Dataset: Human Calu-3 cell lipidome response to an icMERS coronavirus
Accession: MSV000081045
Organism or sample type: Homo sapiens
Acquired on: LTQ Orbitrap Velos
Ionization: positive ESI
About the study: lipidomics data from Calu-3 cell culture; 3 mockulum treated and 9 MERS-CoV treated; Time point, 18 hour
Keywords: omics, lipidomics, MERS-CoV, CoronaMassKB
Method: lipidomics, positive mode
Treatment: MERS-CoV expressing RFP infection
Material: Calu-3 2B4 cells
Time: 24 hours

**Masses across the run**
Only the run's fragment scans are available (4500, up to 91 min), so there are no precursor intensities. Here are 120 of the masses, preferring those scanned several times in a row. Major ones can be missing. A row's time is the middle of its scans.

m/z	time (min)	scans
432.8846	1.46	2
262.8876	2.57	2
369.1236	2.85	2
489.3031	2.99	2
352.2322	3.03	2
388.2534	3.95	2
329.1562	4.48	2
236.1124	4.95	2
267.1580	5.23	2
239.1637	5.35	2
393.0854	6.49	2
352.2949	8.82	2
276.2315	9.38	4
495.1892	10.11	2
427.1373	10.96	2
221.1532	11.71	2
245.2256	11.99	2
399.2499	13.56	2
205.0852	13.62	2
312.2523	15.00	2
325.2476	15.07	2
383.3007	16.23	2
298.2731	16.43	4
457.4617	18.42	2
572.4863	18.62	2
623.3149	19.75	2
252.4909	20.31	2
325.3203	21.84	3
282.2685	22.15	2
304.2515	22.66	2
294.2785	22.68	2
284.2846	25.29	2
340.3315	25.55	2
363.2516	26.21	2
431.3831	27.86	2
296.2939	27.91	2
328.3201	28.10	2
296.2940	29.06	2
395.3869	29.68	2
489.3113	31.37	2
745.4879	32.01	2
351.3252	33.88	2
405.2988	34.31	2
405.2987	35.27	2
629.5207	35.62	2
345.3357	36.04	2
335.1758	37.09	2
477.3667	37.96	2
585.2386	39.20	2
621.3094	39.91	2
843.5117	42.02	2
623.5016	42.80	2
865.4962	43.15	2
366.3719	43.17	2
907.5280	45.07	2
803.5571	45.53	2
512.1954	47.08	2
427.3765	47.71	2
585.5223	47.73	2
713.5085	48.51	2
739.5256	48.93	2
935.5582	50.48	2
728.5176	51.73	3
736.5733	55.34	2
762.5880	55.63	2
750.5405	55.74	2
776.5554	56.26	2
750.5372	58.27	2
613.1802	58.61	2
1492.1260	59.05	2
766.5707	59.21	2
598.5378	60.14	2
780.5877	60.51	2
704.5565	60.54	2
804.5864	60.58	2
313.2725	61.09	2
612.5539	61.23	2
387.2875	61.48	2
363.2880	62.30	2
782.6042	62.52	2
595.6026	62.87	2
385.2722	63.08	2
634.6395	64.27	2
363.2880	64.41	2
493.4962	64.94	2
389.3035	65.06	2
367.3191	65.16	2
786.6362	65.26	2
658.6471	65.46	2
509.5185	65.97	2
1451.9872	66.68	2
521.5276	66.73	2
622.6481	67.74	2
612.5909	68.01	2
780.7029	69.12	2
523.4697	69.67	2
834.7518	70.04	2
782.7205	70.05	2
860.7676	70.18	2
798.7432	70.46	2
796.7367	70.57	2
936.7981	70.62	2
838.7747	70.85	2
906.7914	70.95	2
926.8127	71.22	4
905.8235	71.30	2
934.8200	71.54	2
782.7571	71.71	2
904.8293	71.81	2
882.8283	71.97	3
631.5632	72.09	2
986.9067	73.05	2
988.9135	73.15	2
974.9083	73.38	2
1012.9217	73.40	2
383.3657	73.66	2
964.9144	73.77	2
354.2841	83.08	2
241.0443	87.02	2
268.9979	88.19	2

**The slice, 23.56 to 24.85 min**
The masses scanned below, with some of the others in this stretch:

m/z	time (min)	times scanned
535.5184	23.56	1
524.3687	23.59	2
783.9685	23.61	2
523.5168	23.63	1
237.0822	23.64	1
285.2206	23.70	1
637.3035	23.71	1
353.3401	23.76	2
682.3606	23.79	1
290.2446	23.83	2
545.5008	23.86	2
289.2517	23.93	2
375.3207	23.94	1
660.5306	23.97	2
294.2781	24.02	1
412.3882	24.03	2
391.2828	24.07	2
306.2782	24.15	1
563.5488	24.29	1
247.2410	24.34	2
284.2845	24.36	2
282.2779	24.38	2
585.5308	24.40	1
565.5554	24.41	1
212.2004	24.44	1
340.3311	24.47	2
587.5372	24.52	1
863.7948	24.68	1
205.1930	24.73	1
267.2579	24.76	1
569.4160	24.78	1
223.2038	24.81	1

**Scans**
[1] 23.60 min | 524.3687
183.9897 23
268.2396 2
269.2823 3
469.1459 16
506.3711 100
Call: Ion formula probably C26H55NO7P+. This scan alone may not settle the call. Much of the strong signal is not assigned to this ion.

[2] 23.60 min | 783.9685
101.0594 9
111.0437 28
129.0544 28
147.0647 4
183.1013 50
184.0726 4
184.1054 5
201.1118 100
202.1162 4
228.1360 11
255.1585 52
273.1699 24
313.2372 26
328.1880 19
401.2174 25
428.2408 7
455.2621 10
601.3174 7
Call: Low-mass fragments fit 129.0544 C6H9O3+, 111.0437 C6H7O2+, 101.0594 C5H9O2+.

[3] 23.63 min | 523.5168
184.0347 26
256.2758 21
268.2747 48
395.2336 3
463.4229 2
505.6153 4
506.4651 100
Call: The ion is C33H67N2O2+. This scan alone may not settle the call. Much of the strong signal is not assigned to this ion.

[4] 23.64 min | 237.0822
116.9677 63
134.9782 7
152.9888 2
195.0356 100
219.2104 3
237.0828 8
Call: Reads as inorganic or metal-containing ion. Confidence 0.93.

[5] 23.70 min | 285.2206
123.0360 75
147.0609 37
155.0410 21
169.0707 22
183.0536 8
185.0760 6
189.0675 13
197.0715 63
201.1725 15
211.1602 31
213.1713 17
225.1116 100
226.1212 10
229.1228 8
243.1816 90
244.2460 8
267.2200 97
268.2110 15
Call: Ion formula probably C20H29O+. This scan alone may not settle the call.

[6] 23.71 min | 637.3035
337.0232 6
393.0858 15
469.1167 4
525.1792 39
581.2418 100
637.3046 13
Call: Losses from the precursor: C4H8 to 581.2418. Formula candidates: C29H49O15+ 0.80. Top candidate: [M+H]+ of C29H48O15. Under C29H49O15+: fragment formulas: 581.2418 C25H41O15+, 525.1792 C21H33O15+, 469.1167 C17H25O15+, 393.0858 C11H21O15+.

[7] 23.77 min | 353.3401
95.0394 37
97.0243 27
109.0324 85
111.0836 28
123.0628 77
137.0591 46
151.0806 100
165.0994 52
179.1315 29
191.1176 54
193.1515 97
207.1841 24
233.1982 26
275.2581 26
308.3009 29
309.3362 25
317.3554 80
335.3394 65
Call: The ion is C23H45O2+. This scan alone may not settle the call. Much of the strong signal is not assigned to this ion.

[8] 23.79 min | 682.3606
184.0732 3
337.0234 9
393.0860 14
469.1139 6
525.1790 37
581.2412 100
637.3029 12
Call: Losses from the precursor: C2H7N to 637.3029. Formula candidates: C35H56NO10S+ 0.25.

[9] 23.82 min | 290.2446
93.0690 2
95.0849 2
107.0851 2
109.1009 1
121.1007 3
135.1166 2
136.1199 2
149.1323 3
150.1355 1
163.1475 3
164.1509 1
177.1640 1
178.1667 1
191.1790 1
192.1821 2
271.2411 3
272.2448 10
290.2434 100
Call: Low-mass fragments fit 109.1009 C8H13+, 95.0849 C7H11+.

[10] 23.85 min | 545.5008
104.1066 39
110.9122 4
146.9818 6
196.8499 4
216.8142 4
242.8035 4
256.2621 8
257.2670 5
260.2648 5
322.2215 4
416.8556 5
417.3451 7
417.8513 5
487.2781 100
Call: Ion formula probably C33H66N2NaO2+. This ion alone may not settle the call. Much of the strong signal is not assigned to this ion.

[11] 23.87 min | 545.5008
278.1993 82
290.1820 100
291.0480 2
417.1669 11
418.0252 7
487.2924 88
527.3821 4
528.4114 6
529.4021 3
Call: Ion formula probably C33H66N2NaO2+. This ion alone may not settle the call. Much of the strong signal is not assigned to this ion.

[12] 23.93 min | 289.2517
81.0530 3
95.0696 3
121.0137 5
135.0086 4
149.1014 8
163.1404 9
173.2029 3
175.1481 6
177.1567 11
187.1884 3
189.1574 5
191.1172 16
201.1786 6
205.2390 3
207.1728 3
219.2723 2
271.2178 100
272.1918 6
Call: The ion is C20H33O+. This scan alone may not settle the call. Much of the strong signal is not assigned to this ion.

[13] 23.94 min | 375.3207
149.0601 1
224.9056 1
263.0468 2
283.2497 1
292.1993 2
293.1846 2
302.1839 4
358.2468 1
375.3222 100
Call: Ion formula probably C23H44NaO2+. This ion alone may not settle the call.

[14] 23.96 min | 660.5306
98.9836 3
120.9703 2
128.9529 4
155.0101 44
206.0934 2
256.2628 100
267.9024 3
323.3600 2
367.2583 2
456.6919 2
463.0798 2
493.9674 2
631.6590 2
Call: Ion formula probably C37H75NO6P+. Confidence 0.60.
Annotated peaks:
- 256.2628: C16H34NO+
- 155.0101: C3H8O5P+

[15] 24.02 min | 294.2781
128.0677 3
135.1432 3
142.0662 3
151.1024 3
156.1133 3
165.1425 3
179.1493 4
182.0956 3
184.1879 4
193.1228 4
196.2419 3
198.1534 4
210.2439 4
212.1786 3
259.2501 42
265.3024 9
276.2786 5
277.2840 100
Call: The ion is C19H36NO+. This scan alone may not settle the call.

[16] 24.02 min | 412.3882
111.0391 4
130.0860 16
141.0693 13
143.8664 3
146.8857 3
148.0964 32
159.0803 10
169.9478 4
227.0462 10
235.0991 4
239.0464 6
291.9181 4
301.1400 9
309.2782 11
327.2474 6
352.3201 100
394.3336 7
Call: Low-mass fragments fit 148.0964 C6H14NO3+, 141.0693 C11H9+, 130.0860 C6H12NO2+.

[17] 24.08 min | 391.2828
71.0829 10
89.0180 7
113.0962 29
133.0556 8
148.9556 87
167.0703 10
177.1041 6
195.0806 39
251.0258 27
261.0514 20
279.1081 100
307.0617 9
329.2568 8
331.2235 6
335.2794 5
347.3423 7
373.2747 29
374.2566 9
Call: Ion formula probably C24H39O4+. Much of the strong signal is not assigned to this ion.

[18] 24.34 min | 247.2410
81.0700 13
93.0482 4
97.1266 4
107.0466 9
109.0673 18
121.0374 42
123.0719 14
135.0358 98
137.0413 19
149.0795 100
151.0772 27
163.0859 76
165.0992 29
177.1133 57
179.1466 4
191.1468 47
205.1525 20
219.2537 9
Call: The ion is C18H31+. This scan alone may not settle the call. Much of the strong signal is not assigned to this ion.

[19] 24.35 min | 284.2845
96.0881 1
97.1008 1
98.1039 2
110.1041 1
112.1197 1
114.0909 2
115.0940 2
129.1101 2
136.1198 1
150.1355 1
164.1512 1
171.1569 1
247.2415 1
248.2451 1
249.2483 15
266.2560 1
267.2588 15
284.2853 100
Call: Losses from the precursor: NH3 to 267.2588, H2O + NH3 to 249.2483.

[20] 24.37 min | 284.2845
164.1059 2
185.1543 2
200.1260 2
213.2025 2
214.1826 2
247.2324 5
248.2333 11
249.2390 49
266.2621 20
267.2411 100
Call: Ion formula probably C18H36NO+. What was isolated is the M+2 isotope of that ion.

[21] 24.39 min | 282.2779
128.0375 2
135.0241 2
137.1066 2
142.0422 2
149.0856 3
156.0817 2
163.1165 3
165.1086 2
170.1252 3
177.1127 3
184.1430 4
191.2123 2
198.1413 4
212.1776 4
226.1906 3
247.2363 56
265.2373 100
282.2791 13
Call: Ion formula probably C18H36NO+. Much of the strong signal is not assigned to this ion.

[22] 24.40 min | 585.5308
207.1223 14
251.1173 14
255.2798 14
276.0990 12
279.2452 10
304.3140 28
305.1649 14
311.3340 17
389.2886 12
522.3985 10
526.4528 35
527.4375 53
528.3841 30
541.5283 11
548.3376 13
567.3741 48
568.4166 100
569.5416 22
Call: The ion is C36H70N2NaO2+. This ion alone may not settle the call. Much of the strong signal is not assigned to this ion.

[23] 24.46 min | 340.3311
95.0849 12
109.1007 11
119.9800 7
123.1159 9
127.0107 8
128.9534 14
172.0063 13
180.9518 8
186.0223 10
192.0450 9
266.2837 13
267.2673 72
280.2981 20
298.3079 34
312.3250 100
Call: Low-mass fragments fit 123.1159 C9H15+, 109.1007 C8H13+, 95.0849 C7H11+.

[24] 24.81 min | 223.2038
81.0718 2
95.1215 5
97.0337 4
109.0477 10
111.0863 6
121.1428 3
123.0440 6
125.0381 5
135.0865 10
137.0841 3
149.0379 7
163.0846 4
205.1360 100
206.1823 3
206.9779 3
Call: Ion formula probably C15H27O+. This scan alone may not settle the call. Much of the strong signal is not assigned to this ion.

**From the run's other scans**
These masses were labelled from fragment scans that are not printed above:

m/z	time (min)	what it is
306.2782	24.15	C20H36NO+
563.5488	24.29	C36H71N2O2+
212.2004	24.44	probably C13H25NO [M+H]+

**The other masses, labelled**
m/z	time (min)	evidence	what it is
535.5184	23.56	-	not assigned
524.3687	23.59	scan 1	tentatively C26H55NO7P+ (the spectrum may be mixed)
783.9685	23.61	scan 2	not assigned
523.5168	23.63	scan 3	probably C33H67N2O2+ (the spectrum may be mixed)
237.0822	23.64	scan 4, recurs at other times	probably an inorganic or metal-containing ion (perhaps background, or a peak's tail)
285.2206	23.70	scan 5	tentatively C20H29O+
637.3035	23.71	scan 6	not assigned
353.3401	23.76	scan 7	probably C23H45O2+ (the spectrum may be mixed)
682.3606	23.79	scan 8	not assigned
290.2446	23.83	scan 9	not assigned
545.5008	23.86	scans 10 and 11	tentatively C33H66N2NaO2+ (the spectrum may be mixed)
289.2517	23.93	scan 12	probably C20H33O+ (the spectrum may be mixed)
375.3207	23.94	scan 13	tentatively C23H44NaO2+
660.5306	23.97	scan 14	tentatively C37H75NO6P+
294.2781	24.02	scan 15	probably C19H36NO+
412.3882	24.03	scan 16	not assigned
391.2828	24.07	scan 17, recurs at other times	tentatively C24H39O4+ (the spectrum may be mixed) (perhaps background, or a peak's tail)
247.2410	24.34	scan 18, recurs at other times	probably C18H31+ (the spectrum may be mixed) (perhaps background, or a peak's tail)
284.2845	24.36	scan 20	perhaps an isotope peak of C18H36NO+
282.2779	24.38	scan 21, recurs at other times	tentatively C18H36NO+ (the spectrum may be mixed) (perhaps background, or a peak's tail)
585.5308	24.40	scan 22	probably C36H70N2NaO2+ (the spectrum may be mixed)
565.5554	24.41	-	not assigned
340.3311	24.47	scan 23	not assigned
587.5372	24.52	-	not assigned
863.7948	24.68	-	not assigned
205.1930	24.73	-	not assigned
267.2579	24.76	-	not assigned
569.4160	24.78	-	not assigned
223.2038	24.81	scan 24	tentatively C15H27O+ (the spectrum may be mixed)